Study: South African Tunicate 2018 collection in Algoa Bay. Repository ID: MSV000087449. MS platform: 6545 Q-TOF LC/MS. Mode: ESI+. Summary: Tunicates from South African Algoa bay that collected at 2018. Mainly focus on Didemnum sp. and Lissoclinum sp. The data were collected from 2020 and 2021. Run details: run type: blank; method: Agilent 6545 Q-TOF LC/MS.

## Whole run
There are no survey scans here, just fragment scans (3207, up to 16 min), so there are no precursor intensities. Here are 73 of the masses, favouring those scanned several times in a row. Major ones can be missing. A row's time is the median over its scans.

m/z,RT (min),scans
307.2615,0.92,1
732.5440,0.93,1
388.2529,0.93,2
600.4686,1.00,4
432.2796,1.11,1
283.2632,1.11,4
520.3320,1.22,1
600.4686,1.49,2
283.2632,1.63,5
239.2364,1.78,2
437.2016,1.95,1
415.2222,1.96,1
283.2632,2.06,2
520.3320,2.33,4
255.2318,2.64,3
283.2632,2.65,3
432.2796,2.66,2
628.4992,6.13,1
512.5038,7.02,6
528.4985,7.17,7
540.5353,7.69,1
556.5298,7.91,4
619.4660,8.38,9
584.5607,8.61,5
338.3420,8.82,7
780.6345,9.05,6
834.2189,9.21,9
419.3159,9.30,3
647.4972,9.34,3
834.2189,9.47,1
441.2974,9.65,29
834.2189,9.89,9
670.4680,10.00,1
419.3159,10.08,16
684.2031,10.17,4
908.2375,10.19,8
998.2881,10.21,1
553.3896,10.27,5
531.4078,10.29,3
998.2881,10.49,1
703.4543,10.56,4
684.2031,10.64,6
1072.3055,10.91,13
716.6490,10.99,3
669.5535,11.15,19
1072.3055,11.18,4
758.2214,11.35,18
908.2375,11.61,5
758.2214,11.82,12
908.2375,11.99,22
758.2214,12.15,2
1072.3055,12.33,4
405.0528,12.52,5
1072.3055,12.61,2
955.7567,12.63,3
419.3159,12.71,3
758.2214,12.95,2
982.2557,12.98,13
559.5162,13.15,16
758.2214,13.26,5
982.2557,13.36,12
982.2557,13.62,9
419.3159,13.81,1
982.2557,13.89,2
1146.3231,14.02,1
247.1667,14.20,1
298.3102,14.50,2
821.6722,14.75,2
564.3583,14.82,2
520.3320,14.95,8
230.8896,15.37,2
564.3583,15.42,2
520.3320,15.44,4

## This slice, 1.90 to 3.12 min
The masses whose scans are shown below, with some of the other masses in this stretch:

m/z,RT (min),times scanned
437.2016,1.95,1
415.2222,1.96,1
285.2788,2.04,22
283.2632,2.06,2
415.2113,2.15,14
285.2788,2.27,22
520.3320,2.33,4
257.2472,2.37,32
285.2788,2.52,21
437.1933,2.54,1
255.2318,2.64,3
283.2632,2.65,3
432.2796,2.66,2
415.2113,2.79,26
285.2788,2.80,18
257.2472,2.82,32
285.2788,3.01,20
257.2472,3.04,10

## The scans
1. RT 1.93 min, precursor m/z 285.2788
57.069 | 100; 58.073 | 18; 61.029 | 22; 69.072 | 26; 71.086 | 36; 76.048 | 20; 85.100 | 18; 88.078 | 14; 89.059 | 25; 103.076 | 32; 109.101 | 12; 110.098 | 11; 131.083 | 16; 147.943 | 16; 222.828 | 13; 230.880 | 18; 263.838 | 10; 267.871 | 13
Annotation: Likely formula C18H36O2 ([M+H]+, ion C18H37O2+).
Chance of each structure for C18H36O2 [M+H]+:
  32% stearic acid, CCCCCCCCCCCCCCCCCC(=O)O
  68% none of these
Annotated peaks:
  m/z 57.069 C4H9+
  m/z 61.029 C2H5O2+
  m/z 71.086 C5H11+
  m/z 103.076 C5H11O2+
  m/z 109.101 C8H13+

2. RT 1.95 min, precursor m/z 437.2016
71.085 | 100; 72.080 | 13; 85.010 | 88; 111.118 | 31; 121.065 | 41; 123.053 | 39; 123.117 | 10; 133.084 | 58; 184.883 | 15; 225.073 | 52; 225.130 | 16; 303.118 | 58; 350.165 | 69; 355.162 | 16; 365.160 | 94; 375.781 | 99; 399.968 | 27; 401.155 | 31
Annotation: Small ions: 123.117 C9H15+, 121.065 C8H9O+, 72.080 C4H10N+, 71.085 C5H11+.

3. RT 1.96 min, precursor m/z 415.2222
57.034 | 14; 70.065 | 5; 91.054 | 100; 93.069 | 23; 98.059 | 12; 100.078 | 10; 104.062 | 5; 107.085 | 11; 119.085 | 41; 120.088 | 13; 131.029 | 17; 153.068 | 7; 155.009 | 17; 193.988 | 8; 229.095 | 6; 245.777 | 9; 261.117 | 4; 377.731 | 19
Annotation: Small ions: 119.085 C9H11+, 107.085 C8H11+, 91.054 C7H7+, 57.034 C3H5O+. Often a marker: 91.054 (benzyl or tropylium); isomers are possible.

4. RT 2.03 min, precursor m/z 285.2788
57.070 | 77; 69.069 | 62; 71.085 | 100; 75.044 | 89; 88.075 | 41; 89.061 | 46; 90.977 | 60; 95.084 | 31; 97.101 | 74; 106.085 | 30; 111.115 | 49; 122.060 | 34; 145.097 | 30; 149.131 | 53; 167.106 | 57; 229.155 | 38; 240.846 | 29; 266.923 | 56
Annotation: Ion formula C18H37O2+; adduct and structure open. Much of the strong signal is not assigned to this ion.

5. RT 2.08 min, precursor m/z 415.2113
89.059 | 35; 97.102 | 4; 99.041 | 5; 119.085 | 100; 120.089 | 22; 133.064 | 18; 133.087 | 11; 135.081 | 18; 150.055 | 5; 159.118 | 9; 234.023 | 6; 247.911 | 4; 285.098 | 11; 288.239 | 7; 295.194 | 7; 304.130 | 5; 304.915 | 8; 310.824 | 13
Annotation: Ion formula C24H31O6+; adduct and structure open.
Chance of each structure for C24H30O6 [M+H]+:
  4% Dimethyldibenzylidene sorbitol, Cc1ccc(C2OC3COC(c4ccc(C)c(C)c4)OC3C(C(O)CO)O2)cc1C
  3% CCc1ccc(C2OC3COC(c4ccc(CC)cc4)OC3C(C(O)CO)O2)cc1
  3% Austinoneol, C=C1C2(C)CC3=C(C)C4(C=CC(=O)OC4(C)C)CCC3(C)C1(C(=O)OC)C(=O)C2O
  90% none of these
Annotated peaks:
  m/z 119.085 C9H11+
  m/z 133.064 C9H9O+
  m/z 135.081 C9H11O+
  m/z 159.118 C12H15+

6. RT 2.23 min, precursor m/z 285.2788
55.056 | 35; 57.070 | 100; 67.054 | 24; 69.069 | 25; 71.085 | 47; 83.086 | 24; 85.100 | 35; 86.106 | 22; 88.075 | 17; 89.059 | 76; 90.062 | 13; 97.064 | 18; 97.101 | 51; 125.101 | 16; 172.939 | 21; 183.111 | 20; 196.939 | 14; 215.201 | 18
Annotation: Ion formula C18H37O2+; adduct and structure open.
Annotated peaks:
  m/z 57.070 C4H9+
  m/z 67.054 C5H7+
  m/z 71.085 C5H11+
  m/z 83.086 C6H11+
  m/z 97.101 C7H13+
  m/z 215.201 C13H27O2+ (loss of C5H10)

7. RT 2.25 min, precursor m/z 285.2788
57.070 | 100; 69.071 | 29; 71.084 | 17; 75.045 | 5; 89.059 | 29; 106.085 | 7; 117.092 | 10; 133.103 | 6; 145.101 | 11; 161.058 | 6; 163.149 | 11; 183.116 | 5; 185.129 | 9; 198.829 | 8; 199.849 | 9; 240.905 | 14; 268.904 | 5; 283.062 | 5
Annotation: Likely formula C18H36O2 ([M+H]+, ion C18H37O2+).
Annotated peaks:
  m/z 57.070 C4H9+

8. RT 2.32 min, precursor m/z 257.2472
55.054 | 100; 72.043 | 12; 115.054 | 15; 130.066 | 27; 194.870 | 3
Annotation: Ion formula C16H33O2+; adduct and structure open.
Chance of each structure for C16H32O2 [M+H]+:
  26% Palmitic acid, CCCCCCCCCCCCCCCC(=O)O
  74% none of these
Annotated peaks:
  m/z 55.054 C4H7+

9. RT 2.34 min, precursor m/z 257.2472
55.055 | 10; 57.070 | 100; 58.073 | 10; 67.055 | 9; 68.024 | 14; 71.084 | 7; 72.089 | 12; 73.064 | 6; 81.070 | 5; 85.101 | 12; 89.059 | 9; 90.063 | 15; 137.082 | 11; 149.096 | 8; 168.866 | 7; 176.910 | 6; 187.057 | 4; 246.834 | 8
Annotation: Likely formula C16H32O2 ([M+H]+, ion C16H33O2+). Likely class: Fatty Acyls.
Chance of each structure for C16H32O2 [M+H]+:
  31% Butyl laurate, CCCCCCCCCCCC(=O)OCCCC
  12% Hexyl decanoate, CCCCCCCCCC(=O)OCCCCCC
  9% Palmitic acid, CCCCCCCCCCCCCCCC(=O)O
  48% none of these
Annotated peaks:
  m/z 55.055 C4H7+
  m/z 57.070 C4H9+
  m/z 67.055 C5H7+
  m/z 81.070 C6H9+
  m/z 85.101 C6H13+

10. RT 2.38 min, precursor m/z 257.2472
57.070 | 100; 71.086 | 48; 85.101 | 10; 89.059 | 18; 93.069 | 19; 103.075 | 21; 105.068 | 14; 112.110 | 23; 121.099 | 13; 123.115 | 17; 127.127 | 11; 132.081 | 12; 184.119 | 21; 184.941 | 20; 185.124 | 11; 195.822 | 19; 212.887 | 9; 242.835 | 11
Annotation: Likely formula C16H32O2 ([M+H]+, ion C16H33O2+).
Chance of each structure for C16H32O2 [M+H]+:
  8% Butyl laurate, CCCCCCCCCCCC(=O)OCCCC
  7% Methyl pentadecanoate, CCCCCCCCCCCCCCC(=O)OC
  5% Tetradecyl acetate, CCCCCCCCCCCCCCOC(C)=O
  4% Palmitic acid, CCCCCCCCCCCCCCCC(=O)O
  76% none of these
Annotated peaks:
  m/z 57.070 C4H9+
  m/z 71.086 C5H11+
  m/z 85.101 C6H13+
  m/z 93.069 C7H9+
  m/z 103.075 C5H11O2+

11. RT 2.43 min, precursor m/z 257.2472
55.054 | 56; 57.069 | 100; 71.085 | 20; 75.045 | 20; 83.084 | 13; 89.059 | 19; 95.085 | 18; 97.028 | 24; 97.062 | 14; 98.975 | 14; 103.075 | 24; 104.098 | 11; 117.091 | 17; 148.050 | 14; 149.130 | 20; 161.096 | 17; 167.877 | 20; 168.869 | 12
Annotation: Ion formula C16H33O2+; adduct and structure open.
Chance of each structure for C16H32O2 [M+H]+:
  11% Methyl pentadecanoate, CCCCCCCCCCCCCCC(=O)OC
  89% none of these
Annotated peaks:
  m/z 55.054 C4H7+
  m/z 57.069 C4H9+
  m/z 71.085 C5H11+
  m/z 75.045 C3H7O2+
  m/z 95.085 C7H11+
  m/z 103.075 C5H11O2+
  m/z 117.091 C6H13O2+

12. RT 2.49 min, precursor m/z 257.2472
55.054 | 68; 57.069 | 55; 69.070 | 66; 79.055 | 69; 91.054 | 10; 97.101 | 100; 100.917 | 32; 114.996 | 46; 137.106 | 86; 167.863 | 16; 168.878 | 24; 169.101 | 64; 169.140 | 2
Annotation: Ion formula C16H33O2+; adduct and structure open.
Annotated peaks:
  m/z 55.054 C4H7+
  m/z 57.069 C4H9+
  m/z 69.070 C5H9+
  m/z 79.055 C6H7+
  m/z 97.101 C7H13+

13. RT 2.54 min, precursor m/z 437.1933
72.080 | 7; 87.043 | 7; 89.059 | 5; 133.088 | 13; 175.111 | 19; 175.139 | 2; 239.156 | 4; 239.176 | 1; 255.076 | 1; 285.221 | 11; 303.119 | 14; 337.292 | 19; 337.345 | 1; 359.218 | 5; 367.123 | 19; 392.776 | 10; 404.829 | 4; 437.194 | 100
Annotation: Ion formula probably C24H30NaO6+. This scan alone may not settle the call.

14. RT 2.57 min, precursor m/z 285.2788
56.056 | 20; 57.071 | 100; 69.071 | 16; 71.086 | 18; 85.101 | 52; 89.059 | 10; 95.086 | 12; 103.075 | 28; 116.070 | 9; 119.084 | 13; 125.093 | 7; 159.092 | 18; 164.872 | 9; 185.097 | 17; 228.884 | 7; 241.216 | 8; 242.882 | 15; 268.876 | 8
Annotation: Likely formula C18H36O2 ([M+H]+, ion C18H37O2+).
Annotated peaks:
  m/z 57.071 C4H9+
  m/z 69.071 C5H9+
  m/z 71.086 C5H11+
  m/z 85.101 C6H13+
  m/z 95.086 C7H11+
  m/z 103.075 C5H11O2+
  m/z 241.216 C15H29O2+ (loss of C3H8)

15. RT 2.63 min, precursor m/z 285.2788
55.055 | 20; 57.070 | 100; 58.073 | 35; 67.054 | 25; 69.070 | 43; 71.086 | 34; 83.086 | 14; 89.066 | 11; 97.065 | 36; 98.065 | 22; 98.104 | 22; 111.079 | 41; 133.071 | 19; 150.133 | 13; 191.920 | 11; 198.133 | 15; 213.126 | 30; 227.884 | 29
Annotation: Likely formula C18H36O2 ([M+H]+, ion C18H37O2+).
Chance of each structure for C18H36O2 [M+H]+:
  32% stearic acid, CCCCCCCCCCCCCCCCCC(=O)O
  68% none of these
Annotated peaks:
  m/z 55.055 C4H7+
  m/z 57.070 C4H9+
  m/z 67.054 C5H7+
  m/z 69.070 C5H9+
  m/z 71.086 C5H11+
  m/z 83.086 C6H11+
  m/z 97.065 C6H9O+

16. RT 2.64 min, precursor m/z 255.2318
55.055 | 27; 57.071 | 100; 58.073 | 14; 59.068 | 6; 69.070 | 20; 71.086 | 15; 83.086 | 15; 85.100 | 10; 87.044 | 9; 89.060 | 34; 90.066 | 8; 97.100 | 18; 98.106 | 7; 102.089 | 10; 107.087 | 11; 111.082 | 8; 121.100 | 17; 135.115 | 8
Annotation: Likely formula C16H30O2 ([M+H]+, ion C16H31O2+).
Annotated peaks:
  m/z 55.055 C4H7+
  m/z 57.071 C4H9+
  m/z 69.070 C5H9+
  m/z 71.086 C5H11+
  m/z 83.086 C6H11+
  m/z 85.100 C6H13+
  m/z 87.044 C4H7O2+
  m/z 121.100 C9H13+

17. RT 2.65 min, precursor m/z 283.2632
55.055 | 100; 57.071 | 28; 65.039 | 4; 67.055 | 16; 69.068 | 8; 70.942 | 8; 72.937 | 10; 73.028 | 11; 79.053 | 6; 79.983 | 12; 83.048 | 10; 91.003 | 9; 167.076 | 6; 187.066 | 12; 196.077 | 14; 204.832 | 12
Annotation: Ion formula C18H35O2+; adduct and structure open.
Annotated peaks:
  m/z 55.055 C4H7+
  m/z 57.071 C4H9+
  m/z 65.039 C5H5+
  m/z 67.055 C5H7+
  m/z 73.028 C3H5O2+

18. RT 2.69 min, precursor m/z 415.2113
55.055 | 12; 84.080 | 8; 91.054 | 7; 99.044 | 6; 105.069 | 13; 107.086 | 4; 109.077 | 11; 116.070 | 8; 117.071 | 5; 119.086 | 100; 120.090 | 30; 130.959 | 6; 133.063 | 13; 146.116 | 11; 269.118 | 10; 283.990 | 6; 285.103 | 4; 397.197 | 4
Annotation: Ion formula C24H31O6+; adduct and structure open.
Chance of each structure:
  11% Gelomulide O, CC(=O)OC1CC(OC(C)=O)C2(C)C(CCC34OC3C3=C(C)C(=O)OC3CC42)C1(C)C as [M+H-H2O]+
  10% CCc1ccc(C2OC3COC(c4ccc(CC)cc4)OC3C(C(O)CO)O2)cc1 as [M+H]+
  8% Dimethyldibenzylidene sorbitol, Cc1ccc(C2OC3COC(c4ccc(C)c(C)c4)OC3C(C(O)CO)O2)cc1C as [M+H]+
  71% none of these
Annotated peaks:
  m/z 55.055 C4H7+
  m/z 91.054 C7H7+
  m/z 99.044 C5H7O2+
  m/z 105.069 C8H9+
  m/z 119.086 C9H11+
  m/z 269.118 C17H17O3+

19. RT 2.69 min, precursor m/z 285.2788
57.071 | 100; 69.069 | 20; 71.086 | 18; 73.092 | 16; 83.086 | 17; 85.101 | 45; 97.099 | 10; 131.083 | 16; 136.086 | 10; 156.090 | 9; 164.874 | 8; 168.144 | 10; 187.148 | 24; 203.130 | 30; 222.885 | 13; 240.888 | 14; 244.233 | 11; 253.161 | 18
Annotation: Likely formula C18H36O2 ([M+H]+, ion C18H37O2+).
Annotated peaks:
  m/z 57.071 C4H9+
  m/z 69.069 C5H9+
  m/z 71.086 C5H11+
  m/z 83.086 C6H11+
  m/z 85.101 C6H13+

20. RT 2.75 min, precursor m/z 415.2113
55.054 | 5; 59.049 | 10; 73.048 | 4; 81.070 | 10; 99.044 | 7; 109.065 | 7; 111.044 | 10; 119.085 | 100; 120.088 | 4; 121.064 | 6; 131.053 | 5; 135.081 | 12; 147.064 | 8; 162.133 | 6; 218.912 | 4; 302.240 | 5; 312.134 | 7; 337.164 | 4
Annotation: Ion formula C24H31O6+; adduct and structure open.
Chance of each structure for C24H30O6 [M+H]+:
  17% Austinoneol, C=C1C2(C)CC3=C(C)C4(C=CC(=O)OC4(C)C)CCC3(C)C1(C(=O)OC)C(=O)C2O
  83% none of these
Annotated peaks:
  m/z 55.054 C4H7+
  m/z 59.049 C3H7O+
  m/z 81.070 C6H9+
  m/z 99.044 C5H7O2+
  m/z 109.065 C7H9O+
  m/z 111.044 C6H7O2+
  m/z 119.085 C9H11+
  m/z 121.064 C8H9O+

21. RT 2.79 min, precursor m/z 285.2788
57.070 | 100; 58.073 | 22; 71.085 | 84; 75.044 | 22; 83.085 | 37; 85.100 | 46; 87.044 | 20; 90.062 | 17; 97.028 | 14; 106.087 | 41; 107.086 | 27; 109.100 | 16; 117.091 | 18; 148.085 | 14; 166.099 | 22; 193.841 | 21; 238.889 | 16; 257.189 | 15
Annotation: Likely formula C18H36O2 ([M+H]+, ion C18H37O2+). Likely class: Fatty Acyls.
Annotated peaks:
  m/z 57.070 C4H9+
  m/z 71.085 C5H11+
  m/z 75.044 C3H7O2+
  m/z 83.085 C6H11+
  m/z 85.100 C6H13+
  m/z 87.044 C4H7O2+
  m/z 107.086 C8H11+
  m/z 109.100 C8H13+
  m/z 117.091 C6H13O2+

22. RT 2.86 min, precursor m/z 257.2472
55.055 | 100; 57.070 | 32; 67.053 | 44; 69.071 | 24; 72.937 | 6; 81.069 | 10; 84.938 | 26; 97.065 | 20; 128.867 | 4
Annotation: Likely formula C16H32O2 ([M+H]+, ion C16H33O2+).
Chance of each structure for C16H32O2 [M+H]+:
  45% Palmitic acid, CCCCCCCCCCCCCCCC(=O)O
  55% none of these
Annotated peaks:
  m/z 55.055 C4H7+
  m/z 57.070 C4H9+
  m/z 69.071 C5H9+
  m/z 81.069 C6H9+
  m/z 97.065 C6H9O+

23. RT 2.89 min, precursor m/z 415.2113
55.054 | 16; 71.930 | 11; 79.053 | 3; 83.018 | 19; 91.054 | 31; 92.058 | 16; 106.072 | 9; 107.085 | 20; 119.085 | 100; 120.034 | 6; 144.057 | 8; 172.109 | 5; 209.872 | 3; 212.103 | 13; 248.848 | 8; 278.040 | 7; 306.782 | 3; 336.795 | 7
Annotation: Ion formula C24H31O6+; adduct and structure open.
Annotated peaks:
  m/z 55.054 C4H7+
  m/z 91.054 C7H7+
  m/z 107.085 C8H11+
  m/z 119.085 C9H11+

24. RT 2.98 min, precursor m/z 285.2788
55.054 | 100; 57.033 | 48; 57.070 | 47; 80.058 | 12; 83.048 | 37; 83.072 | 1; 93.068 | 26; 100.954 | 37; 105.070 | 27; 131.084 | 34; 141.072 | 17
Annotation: Ion formula C18H37O2+; adduct and structure open.
Chance of each structure for C18H36O2 [M+H]+:
  29% stearic acid, CCCCCCCCCCCCCCCCCC(=O)O
  3% Hexyl laurate, CCCCCCCCCCCC(=O)OCCCCCC
  68% none of these
Annotated peaks:
  m/z 55.054 C4H7+
  m/z 57.033 C3H5O+
  m/z 57.070 C4H9+
  m/z 83.048 C5H7O+

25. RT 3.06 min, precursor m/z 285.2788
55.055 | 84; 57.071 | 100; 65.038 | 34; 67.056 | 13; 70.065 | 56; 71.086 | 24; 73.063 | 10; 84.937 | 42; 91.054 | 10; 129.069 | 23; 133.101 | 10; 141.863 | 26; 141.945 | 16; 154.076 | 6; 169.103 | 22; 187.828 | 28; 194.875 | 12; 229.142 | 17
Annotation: Small ions: 71.086 C5H11+, 70.065 C4H8N+, 65.038 C5H5+, 57.071 C4H9+, 55.055 C4H7+. Often a marker: 70.065 (proline immonium); isomers are possible.

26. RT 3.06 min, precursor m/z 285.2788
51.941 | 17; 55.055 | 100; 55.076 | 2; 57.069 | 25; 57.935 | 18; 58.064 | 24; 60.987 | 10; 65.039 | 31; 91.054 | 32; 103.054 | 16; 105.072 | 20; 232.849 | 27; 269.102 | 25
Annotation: Likely formula C18H36O2 ([M+H]+, ion C18H37O2+).

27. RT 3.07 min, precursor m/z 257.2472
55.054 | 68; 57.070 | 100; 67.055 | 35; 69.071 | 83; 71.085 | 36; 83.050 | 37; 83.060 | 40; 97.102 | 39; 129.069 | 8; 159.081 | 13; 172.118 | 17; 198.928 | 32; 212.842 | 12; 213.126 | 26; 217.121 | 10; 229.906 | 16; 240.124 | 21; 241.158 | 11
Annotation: Likely formula C16H32O2 ([M+H]+, ion C16H33O2+).
Chance of each structure for C16H32O2 [M+H]+:
  30% Palmitic acid, CCCCCCCCCCCCCCCC(=O)O
  70% none of these
Annotated peaks:
  m/z 55.054 C4H7+
  m/z 57.070 C4H9+
  m/z 67.055 C5H7+
  m/z 69.071 C5H9+
  m/z 71.085 C5H11+
  m/z 83.050 C5H7O+

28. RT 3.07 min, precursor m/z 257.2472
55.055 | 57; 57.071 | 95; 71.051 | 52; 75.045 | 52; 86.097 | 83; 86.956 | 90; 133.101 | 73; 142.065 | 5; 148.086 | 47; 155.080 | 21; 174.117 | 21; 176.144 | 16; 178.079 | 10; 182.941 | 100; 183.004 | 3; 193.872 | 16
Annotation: Small ions: 55.055 C4H7+.

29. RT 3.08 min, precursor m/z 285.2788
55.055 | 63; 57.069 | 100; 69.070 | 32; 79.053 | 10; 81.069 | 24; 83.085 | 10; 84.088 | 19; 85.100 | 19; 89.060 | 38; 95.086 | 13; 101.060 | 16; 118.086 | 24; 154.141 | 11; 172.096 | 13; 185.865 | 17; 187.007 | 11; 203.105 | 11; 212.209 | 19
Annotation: Ion formula C18H37O2+; adduct and structure open.
Annotated peaks:
  m/z 55.055 C4H7+
  m/z 57.069 C4H9+
  m/z 69.070 C5H9+
  m/z 81.069 C6H9+
  m/z 83.085 C6H11+
  m/z 85.100 C6H13+
  m/z 95.086 C7H11+
  m/z 101.060 C5H9O2+

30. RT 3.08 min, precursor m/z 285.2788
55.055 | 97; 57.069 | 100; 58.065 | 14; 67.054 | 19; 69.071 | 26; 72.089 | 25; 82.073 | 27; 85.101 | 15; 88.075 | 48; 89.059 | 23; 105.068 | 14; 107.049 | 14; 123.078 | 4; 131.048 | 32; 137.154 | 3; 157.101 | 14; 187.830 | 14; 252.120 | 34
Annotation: Likely formula C18H36O2 ([M+H]+, ion C18H37O2+).
Chance of each structure for C18H36O2 [M+H]+:
  44% stearic acid, CCCCCCCCCCCCCCCCCC(=O)O
  56% none of these
Annotated peaks:
  m/z 55.055 C4H7+
  m/z 57.069 C4H9+
  m/z 67.054 C5H7+
  m/z 69.071 C5H9+
  m/z 85.101 C6H13+

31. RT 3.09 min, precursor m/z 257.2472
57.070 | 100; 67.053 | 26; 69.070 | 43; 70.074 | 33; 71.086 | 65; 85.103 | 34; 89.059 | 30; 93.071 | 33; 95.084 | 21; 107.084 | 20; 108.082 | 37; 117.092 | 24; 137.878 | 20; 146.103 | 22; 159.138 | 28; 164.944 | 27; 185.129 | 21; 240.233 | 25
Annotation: Ion formula C16H33O2+; adduct and structure open.

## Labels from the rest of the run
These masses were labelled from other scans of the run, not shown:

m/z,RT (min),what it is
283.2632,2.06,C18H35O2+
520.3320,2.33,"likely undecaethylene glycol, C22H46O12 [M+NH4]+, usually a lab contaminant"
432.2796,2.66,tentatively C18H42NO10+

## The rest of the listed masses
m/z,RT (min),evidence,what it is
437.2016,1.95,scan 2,unknown
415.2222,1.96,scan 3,unknown
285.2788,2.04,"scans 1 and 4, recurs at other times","probably C18H36O2 [M+H]+ (perhaps background, or a peak's tail)"
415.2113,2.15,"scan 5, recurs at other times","C24H31O6+ (perhaps background, or a peak's tail)"
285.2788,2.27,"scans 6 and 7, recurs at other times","probably C18H36O2 [M+H]+ (perhaps background, or a peak's tail)"
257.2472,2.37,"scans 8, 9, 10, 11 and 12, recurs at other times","probably C16H32O2 [M+H]+ (perhaps background, or a peak's tail)"
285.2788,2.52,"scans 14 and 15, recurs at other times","probably C18H36O2 [M+H]+ (perhaps background, or a peak's tail)"
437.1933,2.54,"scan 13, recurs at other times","tentatively C24H30NaO6+ (perhaps background, or a peak's tail)"
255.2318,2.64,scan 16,probably C16H30O2 [M+H]+
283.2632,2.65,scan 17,C18H35O2+
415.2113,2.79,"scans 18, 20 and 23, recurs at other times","C24H31O6+ (perhaps background, or a peak's tail)"
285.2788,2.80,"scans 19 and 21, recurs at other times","probably C18H36O2 [M+H]+ (perhaps background, or a peak's tail)"
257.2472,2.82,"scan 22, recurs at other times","probably C16H32O2 [M+H]+ (perhaps background, or a peak's tail)"
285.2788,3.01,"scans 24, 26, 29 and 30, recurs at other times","probably C18H36O2 [M+H]+ (perhaps background, or a peak's tail)"
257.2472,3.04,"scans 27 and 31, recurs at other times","probably C16H32O2 [M+H]+ (perhaps background, or a peak's tail)"